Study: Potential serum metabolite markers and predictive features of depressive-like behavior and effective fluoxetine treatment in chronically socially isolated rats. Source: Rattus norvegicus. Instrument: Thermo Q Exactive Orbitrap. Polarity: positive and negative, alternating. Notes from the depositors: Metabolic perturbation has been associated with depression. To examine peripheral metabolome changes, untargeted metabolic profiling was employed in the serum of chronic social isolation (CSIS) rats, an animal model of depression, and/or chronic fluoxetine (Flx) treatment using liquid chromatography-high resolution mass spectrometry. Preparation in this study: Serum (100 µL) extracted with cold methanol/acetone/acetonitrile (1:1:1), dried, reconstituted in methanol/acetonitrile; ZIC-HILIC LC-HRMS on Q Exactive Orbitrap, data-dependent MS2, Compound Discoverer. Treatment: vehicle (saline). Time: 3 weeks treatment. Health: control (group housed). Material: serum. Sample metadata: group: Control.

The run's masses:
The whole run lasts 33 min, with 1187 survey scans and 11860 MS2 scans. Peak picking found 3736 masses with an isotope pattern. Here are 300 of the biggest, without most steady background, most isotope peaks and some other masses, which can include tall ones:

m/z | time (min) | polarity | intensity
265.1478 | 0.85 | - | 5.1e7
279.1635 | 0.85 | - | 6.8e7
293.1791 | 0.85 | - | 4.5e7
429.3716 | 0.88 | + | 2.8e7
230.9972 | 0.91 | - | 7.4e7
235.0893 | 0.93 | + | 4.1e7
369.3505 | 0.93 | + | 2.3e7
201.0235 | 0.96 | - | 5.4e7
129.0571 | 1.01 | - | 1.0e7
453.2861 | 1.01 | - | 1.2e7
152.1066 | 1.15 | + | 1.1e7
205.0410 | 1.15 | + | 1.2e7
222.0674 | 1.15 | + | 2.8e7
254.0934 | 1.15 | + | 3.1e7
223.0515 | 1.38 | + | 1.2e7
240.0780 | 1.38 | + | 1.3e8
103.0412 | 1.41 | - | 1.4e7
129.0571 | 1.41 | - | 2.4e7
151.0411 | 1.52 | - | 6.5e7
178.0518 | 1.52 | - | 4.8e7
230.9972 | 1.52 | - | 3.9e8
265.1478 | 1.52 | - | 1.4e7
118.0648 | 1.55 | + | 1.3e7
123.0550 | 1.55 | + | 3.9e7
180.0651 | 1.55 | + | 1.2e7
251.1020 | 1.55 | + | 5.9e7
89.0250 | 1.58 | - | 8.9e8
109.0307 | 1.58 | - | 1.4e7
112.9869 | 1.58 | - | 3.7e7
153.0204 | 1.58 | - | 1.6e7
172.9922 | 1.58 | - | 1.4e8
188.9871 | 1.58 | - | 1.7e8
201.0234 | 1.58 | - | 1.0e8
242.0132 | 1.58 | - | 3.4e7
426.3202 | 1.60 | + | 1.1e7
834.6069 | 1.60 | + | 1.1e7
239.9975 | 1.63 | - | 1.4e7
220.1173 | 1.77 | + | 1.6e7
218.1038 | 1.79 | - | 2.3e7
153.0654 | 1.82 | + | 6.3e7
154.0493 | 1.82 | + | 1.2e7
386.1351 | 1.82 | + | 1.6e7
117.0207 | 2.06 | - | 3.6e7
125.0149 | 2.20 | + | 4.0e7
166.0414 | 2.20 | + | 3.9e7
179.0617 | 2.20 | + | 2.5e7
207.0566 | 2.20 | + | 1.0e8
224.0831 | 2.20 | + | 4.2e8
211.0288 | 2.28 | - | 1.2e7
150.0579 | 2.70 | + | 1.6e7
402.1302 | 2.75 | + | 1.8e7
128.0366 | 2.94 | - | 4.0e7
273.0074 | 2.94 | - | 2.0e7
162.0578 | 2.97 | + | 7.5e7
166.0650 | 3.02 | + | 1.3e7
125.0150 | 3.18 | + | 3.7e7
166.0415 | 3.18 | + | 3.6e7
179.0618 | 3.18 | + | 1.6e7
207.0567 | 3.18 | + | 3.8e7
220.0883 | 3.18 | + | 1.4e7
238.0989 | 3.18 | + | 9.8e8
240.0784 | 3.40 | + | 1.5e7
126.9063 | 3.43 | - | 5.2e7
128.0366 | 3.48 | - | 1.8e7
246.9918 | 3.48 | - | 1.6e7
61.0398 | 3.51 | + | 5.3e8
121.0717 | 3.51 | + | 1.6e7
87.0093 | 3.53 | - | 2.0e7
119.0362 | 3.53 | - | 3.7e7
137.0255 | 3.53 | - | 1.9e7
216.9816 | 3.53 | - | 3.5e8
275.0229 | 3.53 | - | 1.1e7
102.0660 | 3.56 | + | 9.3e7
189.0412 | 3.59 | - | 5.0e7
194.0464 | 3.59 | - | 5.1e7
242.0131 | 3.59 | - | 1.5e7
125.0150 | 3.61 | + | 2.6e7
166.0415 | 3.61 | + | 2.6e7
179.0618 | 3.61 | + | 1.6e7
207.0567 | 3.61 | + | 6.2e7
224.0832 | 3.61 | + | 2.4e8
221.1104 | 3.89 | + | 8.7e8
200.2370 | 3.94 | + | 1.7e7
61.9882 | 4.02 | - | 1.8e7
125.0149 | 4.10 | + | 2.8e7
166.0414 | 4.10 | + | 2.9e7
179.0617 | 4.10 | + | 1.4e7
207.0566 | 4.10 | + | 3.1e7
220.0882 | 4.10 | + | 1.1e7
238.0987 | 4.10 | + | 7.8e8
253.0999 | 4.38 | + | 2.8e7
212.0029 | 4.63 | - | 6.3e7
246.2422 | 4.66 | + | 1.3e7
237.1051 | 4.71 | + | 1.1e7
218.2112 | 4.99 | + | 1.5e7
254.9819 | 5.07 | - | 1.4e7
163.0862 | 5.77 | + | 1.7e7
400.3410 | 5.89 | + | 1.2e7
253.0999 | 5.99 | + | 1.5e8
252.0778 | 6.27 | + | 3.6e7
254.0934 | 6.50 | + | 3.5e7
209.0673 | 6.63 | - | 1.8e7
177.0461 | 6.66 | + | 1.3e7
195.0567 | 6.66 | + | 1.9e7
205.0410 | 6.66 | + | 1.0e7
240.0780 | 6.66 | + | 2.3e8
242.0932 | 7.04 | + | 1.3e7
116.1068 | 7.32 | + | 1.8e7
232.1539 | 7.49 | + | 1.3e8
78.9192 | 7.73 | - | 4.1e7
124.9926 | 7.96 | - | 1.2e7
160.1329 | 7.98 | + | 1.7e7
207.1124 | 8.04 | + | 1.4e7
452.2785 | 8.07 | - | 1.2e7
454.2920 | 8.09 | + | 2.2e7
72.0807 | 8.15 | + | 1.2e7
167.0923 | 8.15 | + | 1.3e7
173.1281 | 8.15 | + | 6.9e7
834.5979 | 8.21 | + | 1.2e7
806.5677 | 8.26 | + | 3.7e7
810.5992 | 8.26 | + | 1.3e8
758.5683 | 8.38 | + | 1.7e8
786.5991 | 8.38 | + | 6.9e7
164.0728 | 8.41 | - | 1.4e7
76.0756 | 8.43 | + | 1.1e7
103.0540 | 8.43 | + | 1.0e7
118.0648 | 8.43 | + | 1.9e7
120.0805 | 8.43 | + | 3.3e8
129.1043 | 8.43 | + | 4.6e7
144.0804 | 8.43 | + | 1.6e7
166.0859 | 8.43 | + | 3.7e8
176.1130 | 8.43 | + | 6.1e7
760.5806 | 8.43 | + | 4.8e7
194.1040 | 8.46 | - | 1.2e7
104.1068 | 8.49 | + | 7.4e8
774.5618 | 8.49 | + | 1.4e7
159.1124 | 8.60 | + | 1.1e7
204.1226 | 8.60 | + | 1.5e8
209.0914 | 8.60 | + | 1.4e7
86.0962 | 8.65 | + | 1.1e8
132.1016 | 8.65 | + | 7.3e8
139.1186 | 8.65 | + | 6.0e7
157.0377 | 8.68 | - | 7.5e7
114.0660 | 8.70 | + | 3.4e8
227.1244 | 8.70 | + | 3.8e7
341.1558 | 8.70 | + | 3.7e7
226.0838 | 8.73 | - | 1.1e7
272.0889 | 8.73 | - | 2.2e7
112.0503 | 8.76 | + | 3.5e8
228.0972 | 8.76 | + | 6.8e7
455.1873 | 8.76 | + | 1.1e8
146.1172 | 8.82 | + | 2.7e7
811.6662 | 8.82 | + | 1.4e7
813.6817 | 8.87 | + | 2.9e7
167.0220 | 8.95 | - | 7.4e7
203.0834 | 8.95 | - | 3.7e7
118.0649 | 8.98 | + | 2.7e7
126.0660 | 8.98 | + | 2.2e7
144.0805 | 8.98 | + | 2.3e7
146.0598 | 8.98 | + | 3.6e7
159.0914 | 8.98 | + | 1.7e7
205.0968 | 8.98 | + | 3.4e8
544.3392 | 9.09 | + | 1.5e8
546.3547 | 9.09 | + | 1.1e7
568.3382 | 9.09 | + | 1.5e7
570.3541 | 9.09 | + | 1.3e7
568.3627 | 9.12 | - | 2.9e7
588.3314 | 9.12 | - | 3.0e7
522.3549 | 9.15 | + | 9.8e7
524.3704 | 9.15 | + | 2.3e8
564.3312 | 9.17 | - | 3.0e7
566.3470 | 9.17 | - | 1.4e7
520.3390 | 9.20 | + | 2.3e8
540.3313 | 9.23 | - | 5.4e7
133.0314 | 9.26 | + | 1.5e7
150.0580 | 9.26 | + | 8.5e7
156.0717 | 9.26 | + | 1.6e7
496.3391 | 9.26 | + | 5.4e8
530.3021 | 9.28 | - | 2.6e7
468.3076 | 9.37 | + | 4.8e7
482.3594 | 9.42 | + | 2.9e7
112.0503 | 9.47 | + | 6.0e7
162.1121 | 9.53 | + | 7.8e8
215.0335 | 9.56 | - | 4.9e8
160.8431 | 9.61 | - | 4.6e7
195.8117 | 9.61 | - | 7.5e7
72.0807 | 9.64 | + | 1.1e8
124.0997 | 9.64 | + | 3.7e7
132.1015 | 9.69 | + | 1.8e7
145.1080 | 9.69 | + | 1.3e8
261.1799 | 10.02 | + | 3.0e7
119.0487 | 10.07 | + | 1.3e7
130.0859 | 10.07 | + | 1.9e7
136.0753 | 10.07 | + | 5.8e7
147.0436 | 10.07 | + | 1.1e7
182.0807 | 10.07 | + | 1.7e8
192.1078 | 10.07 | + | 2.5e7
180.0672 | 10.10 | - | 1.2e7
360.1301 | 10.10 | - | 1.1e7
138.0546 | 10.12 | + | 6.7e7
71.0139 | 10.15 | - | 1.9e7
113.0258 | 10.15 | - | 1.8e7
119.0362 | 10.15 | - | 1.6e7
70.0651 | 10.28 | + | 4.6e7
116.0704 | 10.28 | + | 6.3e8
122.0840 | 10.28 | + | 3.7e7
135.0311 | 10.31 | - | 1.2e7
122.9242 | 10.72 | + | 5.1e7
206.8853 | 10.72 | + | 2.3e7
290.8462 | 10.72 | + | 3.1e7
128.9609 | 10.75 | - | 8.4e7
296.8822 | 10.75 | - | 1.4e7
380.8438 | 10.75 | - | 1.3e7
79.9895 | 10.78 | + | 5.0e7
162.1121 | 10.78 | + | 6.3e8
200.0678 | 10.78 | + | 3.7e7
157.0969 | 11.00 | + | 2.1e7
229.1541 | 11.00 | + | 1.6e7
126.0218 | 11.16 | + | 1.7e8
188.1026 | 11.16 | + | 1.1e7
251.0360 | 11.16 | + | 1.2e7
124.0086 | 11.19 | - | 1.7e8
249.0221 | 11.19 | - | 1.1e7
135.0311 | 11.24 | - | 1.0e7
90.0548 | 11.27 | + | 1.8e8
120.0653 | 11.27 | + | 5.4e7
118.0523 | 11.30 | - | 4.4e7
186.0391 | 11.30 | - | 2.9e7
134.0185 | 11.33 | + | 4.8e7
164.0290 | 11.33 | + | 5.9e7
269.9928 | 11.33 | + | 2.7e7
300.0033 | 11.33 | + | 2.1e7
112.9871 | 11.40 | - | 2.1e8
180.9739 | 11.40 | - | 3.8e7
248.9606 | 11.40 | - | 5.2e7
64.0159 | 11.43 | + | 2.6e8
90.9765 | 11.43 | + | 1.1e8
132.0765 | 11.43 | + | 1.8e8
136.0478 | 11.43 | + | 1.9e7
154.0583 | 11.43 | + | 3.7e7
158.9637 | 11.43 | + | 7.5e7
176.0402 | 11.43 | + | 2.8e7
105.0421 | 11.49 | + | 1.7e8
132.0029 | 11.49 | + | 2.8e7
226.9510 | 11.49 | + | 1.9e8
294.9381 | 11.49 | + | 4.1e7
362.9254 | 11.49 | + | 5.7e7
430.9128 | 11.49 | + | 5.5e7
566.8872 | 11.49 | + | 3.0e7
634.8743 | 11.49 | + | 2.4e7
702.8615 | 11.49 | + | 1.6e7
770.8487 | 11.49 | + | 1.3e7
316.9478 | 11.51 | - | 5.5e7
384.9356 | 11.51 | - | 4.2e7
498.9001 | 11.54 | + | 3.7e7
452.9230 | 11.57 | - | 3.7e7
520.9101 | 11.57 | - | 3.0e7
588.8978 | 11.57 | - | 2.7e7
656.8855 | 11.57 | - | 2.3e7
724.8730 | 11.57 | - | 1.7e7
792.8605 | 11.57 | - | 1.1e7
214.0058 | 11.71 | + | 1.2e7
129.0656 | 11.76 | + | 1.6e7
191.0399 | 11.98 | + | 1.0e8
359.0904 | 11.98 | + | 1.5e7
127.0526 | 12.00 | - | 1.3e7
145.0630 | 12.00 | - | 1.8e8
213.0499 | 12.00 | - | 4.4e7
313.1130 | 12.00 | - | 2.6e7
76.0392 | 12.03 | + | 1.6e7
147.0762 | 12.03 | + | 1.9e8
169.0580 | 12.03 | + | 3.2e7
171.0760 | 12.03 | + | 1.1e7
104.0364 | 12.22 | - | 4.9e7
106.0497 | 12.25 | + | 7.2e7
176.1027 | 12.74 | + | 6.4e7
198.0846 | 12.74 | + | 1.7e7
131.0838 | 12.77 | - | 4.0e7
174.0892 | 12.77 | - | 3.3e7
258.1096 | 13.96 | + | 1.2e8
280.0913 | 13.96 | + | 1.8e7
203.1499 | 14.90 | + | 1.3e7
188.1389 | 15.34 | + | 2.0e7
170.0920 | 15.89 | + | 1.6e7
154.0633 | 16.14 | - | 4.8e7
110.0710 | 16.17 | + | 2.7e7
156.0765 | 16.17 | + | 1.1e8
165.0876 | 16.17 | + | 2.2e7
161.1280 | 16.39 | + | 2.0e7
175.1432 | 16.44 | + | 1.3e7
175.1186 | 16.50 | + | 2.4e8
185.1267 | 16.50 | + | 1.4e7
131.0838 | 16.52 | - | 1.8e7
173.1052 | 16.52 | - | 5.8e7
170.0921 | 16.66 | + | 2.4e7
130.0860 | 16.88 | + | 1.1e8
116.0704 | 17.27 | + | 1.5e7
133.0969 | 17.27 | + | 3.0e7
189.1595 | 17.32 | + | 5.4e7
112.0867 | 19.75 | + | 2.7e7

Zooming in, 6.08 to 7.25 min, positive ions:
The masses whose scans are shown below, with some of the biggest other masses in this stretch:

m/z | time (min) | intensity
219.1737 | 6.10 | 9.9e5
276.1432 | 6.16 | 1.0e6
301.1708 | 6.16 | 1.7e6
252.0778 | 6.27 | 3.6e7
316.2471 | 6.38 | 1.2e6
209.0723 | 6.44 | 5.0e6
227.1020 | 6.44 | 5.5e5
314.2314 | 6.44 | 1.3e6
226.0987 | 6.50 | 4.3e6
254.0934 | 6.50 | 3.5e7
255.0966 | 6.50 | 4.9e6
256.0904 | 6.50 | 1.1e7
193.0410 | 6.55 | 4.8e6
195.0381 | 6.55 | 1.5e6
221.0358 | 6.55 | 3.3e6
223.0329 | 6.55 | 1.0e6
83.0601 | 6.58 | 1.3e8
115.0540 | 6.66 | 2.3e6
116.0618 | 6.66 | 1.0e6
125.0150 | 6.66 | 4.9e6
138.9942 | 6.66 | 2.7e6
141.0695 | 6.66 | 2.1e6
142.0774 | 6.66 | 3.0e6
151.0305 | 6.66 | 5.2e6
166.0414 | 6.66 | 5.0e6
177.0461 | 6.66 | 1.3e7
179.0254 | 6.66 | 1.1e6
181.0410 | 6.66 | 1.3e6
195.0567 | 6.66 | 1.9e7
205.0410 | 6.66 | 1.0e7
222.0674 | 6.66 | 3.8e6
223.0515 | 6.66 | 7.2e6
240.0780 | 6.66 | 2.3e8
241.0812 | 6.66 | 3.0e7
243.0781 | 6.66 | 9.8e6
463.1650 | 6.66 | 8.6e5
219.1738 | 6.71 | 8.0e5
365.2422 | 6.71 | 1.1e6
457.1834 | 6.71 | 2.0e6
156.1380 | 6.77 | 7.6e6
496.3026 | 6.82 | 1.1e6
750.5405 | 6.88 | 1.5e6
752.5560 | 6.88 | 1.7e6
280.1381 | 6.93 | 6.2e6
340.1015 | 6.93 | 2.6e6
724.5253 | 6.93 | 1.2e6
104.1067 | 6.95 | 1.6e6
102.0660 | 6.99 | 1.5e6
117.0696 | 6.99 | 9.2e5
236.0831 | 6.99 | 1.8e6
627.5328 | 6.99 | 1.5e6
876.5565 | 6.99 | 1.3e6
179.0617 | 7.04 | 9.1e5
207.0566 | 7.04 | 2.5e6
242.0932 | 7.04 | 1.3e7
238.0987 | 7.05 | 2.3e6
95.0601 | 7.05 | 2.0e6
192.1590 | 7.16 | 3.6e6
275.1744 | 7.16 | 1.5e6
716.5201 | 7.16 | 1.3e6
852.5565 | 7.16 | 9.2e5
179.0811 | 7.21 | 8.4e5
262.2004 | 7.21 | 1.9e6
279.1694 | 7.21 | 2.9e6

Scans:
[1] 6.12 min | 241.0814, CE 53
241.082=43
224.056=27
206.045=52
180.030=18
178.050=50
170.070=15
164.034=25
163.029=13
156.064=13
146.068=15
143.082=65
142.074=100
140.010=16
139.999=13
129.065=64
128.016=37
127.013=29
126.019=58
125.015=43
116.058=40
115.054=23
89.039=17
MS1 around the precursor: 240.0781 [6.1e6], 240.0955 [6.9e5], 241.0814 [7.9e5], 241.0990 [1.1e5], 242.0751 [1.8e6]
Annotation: Composition C12H15ClNO2+; not identified further. The selected precursor is its M+1 isotope peak.

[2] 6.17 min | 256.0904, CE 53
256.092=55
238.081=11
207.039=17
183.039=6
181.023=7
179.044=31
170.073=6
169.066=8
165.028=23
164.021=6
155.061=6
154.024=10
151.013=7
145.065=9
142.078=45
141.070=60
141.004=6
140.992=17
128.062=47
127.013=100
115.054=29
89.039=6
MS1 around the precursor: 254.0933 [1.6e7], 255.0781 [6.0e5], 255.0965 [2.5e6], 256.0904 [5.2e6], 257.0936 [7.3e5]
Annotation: Tentative composition C13H17ClNO2+. The selected precursor is its M+2 isotope peak.

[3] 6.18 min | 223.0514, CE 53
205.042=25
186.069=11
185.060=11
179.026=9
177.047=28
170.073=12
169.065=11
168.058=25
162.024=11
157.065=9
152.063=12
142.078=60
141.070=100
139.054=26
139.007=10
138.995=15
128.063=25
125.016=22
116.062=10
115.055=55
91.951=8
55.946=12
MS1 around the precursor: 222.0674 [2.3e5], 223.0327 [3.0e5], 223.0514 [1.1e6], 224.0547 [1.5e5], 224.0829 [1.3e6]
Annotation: Likely formula C12H11ClO2 ([M+H]+, ion C12H12ClO2+). (p = 0.90)

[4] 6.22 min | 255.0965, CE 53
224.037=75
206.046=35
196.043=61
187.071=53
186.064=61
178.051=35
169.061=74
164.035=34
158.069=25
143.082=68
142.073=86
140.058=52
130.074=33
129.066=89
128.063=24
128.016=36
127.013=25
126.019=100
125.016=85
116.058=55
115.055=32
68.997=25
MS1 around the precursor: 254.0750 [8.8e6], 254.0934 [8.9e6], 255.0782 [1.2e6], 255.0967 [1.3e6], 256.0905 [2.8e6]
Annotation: Tentative composition C13H17ClNO2+. The selected precursor is its M+1 isotope peak.

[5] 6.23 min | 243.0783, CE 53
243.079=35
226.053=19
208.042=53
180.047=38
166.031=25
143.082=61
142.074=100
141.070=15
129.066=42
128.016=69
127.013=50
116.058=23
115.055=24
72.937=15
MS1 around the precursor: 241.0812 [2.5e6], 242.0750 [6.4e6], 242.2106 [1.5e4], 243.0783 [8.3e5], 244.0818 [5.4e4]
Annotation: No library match. No formula scored well. Neutral losses: NH3 to 226.053, H2O + NH3 to 208.042.

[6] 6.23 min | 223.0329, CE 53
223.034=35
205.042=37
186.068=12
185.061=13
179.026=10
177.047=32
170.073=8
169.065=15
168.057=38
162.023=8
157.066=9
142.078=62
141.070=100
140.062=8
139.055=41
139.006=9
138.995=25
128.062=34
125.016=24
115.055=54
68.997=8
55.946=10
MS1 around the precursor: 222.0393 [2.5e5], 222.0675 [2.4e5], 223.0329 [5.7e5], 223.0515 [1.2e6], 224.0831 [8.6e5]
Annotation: Likely formula C12H9ClO2 ([M+H]+, ion C12H10ClO2+). The selected precursor is its M+2 isotope peak. (p = 0.88) The spectrum may be mixed.

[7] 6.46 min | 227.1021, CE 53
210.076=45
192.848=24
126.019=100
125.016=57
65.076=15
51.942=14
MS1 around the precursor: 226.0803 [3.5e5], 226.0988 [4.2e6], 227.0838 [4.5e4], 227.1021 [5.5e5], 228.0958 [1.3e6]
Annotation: Likely formula C10H14N2O4 ([M+H]+, ion C10H15N2O4+). (p = 0.91).
Structure candidates for C10H14N2O4 [M+H]+, most likely first:
- Porphobilinogen, NCc1[nH]cc(CCC(=O)O)c1CC(=O)O: 0.30
- not listed: 0.70

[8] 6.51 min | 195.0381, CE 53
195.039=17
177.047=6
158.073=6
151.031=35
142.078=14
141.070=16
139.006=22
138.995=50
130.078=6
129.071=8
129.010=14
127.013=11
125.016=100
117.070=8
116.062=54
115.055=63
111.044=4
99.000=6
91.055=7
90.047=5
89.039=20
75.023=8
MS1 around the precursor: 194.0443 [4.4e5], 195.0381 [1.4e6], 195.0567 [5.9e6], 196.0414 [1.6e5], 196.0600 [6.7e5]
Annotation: Reads as calcium adduct ion (CaC8H13NS+). (p = 0.56) The spectrum may be mixed.

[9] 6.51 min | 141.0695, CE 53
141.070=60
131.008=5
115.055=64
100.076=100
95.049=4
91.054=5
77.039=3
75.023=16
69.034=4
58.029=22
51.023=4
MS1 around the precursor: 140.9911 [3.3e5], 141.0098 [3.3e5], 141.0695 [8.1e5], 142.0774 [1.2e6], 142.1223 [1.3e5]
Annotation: This mass peaks at the same time as that of scan 3, whose fragments include this mass, so it may be a piece broken off in the ion source. Without that clue: Composition C11H9+; not identified further. May be an in-source fragment. The spectrum may be mixed.

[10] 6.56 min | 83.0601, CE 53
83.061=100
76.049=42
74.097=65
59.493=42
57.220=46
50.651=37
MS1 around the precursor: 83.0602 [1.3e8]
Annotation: Composition C4H7N2+; not identified further. A better scan would help confirm this. Much of the strong signal is not assigned to this ion.

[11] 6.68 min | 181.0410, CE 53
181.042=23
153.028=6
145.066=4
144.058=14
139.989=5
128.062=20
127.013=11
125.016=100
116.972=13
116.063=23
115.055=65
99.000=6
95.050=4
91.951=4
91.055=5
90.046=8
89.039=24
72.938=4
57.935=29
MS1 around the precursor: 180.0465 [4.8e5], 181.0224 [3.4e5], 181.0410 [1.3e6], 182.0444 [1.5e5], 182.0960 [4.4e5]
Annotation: Composition C10H10ClO+; not identified further. Another ion of the same compound would help confirm this. (p = 0.95)

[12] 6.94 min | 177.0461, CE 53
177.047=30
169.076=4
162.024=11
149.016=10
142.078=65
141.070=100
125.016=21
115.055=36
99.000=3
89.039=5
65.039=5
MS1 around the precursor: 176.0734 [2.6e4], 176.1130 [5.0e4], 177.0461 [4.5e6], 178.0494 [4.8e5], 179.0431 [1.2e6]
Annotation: This mass peaks at the same time as that of scan 3, whose fragments include this mass, so it may be a piece formed before the scan. Going by this scan only: Composition C11H10Cl+; not identified further. May be an in-source fragment. (p = 0.99)

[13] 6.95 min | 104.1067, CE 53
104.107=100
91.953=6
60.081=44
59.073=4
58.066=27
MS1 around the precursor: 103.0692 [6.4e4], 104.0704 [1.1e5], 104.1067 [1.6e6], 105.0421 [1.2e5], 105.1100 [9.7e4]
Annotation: Choline, C[N+](C)(C)CCO; C5H14NO, [M]+. No standard was run. (p = 0.92). Likely class: Organonitrogen compounds.
Structure candidates for C5H14NO [M]+, most likely first:
- Choline, C[N+](C)(C)CCO: 0.92
- not listed: 0.08

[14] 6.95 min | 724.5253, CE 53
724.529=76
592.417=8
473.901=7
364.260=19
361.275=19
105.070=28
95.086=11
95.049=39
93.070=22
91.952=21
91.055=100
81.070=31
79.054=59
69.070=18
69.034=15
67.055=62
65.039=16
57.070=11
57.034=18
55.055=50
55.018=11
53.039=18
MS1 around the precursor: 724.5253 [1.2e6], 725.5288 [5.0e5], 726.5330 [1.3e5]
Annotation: Composition C41H75NO7P+; not identified further. (p = 0.96) Likely class: Glycerophospholipids.

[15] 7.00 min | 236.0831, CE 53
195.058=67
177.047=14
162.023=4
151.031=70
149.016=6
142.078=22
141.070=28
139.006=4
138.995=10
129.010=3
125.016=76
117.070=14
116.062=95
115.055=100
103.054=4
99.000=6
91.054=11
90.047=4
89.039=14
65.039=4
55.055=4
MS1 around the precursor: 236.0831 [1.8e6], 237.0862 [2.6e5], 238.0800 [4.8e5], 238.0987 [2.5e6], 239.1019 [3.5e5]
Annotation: Fragment formulas: 195.058 C11H12ClO+, 177.047 C11H10Cl+, 151.031 C9H8Cl+, 141.070 C11H9+, 125.016 C7H6Cl+, 115.055 C9H7+. Composition C13H15ClNO+; not identified further. (p = 0.92)

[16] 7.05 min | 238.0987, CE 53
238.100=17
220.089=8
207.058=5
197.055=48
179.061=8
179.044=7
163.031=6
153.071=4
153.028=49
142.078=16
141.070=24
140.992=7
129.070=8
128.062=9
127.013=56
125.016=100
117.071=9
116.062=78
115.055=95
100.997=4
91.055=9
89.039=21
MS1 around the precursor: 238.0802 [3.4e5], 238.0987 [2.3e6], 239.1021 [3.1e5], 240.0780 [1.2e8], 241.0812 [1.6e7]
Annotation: Peaks explained: 141.070 C11H9+, 125.016 C7H6Cl+, 115.055 C9H7+. Composition C13H17ClNO+; not identified further. (p = 1.00) Likely class: Benzene and substituted derivatives.

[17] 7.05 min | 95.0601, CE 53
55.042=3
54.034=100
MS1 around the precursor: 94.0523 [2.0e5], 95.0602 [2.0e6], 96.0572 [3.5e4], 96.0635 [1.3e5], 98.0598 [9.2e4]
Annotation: Composition C5H7N2+; not identified further. (p = 0.97)

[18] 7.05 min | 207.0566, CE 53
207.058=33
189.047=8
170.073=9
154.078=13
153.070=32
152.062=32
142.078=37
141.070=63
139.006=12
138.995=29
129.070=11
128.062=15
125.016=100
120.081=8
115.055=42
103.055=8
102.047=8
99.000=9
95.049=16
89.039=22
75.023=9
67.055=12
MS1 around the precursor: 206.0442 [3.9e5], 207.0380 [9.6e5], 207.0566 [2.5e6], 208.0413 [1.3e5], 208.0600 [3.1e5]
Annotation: Fragments: 153.070 C12H9+, 141.070 C11H9+, 138.995 C7H4ClO+, 125.016 C7H6Cl+, 115.055 C9H7+, 89.039 C7H5+. Composition C12H12ClO+; not identified further. (p = 0.96)

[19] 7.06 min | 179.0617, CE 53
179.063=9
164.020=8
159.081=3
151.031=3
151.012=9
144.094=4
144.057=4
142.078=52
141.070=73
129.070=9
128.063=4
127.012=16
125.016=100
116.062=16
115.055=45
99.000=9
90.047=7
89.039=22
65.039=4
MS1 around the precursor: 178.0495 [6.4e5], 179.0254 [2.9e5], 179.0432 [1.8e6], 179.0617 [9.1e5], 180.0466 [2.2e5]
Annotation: Composition C11H12Cl+; not identified further. May be an in-source fragment. (p = 0.95)

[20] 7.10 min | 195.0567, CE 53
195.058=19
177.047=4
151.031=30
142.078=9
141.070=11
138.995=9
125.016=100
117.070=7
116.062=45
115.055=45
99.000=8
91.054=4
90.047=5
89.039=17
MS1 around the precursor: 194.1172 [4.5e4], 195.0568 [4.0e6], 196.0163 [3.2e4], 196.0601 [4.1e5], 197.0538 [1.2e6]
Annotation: Composition C11H12ClO+; not identified further. (p = 0.99)

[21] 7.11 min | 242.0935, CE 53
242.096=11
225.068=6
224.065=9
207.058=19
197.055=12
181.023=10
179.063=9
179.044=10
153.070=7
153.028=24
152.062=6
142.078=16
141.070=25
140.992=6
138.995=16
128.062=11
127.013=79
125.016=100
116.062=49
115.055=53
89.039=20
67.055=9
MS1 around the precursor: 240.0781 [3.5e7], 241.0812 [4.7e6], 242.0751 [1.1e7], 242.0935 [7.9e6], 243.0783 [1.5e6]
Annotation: Composition C12H17ClNO2+; not identified further. Another ion of the same compound would help confirm this. (p = 0.95)

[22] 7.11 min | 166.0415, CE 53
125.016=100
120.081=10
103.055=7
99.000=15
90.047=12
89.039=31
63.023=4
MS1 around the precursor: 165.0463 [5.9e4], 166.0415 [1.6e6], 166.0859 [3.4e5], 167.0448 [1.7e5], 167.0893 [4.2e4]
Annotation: Composition C9H9ClN+; not identified further. (p = 0.99) Likely class: Benzene and substituted derivatives.

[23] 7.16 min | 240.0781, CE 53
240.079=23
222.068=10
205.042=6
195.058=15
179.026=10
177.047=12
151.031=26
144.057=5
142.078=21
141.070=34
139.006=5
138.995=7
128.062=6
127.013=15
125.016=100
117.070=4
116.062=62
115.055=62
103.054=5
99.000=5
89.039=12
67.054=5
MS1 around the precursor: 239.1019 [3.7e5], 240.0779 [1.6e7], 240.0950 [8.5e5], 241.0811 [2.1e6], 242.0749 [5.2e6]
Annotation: This mass peaks at the same time as that of scan 3, and together they fit one molecule, C12H11ClO2, as [M+H]+ there and [M+NH4]+ here. That would make the ion C12H15ClNO2+.

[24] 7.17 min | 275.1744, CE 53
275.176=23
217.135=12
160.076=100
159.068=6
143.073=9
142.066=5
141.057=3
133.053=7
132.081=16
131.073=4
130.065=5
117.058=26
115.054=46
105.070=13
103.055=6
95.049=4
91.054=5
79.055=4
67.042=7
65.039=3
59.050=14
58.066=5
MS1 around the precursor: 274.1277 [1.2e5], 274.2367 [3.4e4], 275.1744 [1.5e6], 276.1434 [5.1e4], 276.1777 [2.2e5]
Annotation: Composition C16H23N2O2+; not identified further. (p = 0.95) Likely class: Indoles and derivatives.

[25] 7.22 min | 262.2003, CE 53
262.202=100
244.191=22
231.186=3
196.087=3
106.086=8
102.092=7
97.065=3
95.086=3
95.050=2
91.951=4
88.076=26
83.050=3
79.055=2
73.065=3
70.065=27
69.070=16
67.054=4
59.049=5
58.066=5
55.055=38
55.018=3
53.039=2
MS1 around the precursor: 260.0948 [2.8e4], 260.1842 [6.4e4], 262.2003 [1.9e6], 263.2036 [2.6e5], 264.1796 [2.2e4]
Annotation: Assigned ions: 244.191 C13H26NO3+, 106.086 C4H12NO2+, 88.076 C4H10NO+, 70.065 C4H8N+, 69.070 C5H9+, 55.055 C4H7+. Likely formula C13H27NO4 ([M+H]+, ion C13H28NO4+). (p = 0.94). Likely class: Fatty Acyls.
Structure candidates for C13H27NO4 [M+H]+, most likely first:
- O=C(O)CCCCCCCCN(CCO)CCO (in silico): 0.15
- not listed: 0.85

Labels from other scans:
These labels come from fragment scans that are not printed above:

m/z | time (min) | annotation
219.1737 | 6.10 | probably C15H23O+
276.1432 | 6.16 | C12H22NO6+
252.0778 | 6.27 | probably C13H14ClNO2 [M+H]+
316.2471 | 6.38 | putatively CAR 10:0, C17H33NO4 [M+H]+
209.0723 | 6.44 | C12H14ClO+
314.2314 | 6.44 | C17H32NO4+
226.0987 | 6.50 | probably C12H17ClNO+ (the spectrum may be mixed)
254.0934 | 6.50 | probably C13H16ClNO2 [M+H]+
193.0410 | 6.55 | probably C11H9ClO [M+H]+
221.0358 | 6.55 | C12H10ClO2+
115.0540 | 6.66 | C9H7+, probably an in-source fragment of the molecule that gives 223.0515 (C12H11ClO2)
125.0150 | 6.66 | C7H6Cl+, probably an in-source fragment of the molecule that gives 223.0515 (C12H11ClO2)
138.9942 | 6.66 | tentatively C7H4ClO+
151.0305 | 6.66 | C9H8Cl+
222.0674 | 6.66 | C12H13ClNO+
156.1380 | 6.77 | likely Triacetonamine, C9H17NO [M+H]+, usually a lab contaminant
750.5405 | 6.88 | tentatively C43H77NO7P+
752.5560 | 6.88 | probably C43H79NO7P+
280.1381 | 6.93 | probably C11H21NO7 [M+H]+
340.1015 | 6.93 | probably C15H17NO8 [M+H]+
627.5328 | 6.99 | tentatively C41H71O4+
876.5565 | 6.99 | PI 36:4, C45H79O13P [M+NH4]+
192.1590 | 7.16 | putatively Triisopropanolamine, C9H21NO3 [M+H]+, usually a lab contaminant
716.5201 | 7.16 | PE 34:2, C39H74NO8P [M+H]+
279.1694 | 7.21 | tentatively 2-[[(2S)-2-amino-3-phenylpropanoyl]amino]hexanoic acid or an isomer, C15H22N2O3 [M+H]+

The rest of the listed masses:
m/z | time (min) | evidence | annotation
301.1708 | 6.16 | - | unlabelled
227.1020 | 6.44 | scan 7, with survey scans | probably an isotope peak of 226.0987, and not the ion that its scan alone suggests
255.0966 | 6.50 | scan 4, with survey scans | probably an isotope peak of 254.0934
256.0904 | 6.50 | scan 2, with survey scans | probably an isotope peak of 254.0934
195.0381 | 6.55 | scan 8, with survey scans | probably an isotope peak of 193.0410
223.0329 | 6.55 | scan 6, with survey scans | probably an isotope peak of 221.0358
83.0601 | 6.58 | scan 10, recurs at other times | probably C4H7N2+ (the spectrum may be mixed) (perhaps background, or a peak's tail)
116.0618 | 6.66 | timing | probably an in-source fragment of the molecule that gives 195.0567 (C11H12ClO+)
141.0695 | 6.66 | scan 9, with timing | C11H9+, probably an in-source fragment of the molecule that gives 223.0515 (C12H11ClO2)
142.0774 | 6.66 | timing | probably an in-source fragment of the molecule that gives 223.0515 (C12H11ClO2)
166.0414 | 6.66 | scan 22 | C9H9ClN+
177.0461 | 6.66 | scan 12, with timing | C11H10Cl+, probably an in-source fragment of the molecule that gives 223.0515 (C12H11ClO2)
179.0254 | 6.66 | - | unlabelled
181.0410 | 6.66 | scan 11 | probably C10H10ClO+
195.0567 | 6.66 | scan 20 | C11H12ClO+
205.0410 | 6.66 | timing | probably [M+H-H2O]+ of the molecule that gives 223.0515 (C12H11ClO2)
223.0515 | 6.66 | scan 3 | probably C12H11ClO2 [M+H]+
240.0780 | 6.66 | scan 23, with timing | probably [M+NH4]+ of the molecule that gives 223.0515 (C12H11ClO2)
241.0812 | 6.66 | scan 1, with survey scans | probably an isotope peak of 240.0780
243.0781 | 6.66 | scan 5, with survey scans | probably an isotope peak of 240.0780
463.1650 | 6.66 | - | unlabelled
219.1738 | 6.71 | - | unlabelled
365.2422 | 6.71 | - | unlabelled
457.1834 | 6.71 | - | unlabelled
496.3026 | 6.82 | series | likely a PEG-type polymer or detergent, one of a series with steps of C2H4O
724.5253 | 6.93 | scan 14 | C41H75NO7P+
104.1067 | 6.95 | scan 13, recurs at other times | Choline, C5H14NO [M]+ (perhaps background, or a peak's tail)
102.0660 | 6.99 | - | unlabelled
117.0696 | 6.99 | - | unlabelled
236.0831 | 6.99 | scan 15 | C13H15ClNO+
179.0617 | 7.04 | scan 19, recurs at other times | probably C11H12Cl+ (perhaps background, or a peak's tail)
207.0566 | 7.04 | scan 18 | C12H12ClO+
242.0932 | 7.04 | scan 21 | probably C12H17ClNO2+
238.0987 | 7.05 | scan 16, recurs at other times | C13H17ClNO+ (perhaps background, or a peak's tail)
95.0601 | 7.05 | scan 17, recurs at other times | C5H7N2+ (perhaps background, or a peak's tail)
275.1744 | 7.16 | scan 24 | C16H23N2O2+
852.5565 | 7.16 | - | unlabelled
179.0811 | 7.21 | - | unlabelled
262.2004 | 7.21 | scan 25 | probably C13H27NO4 [M+H]+

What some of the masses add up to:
- At 6.66 min, 8 masses probably come from one molecule, C12H11ClO2: 223.0515 [M+H]+, 240.0780 [M+NH4]+, 205.0410 [M+H-H2O]+, 115.0540 fragment, 125.0150 fragment, 141.0695 fragment, 142.0774 fragment and 177.0461 fragment.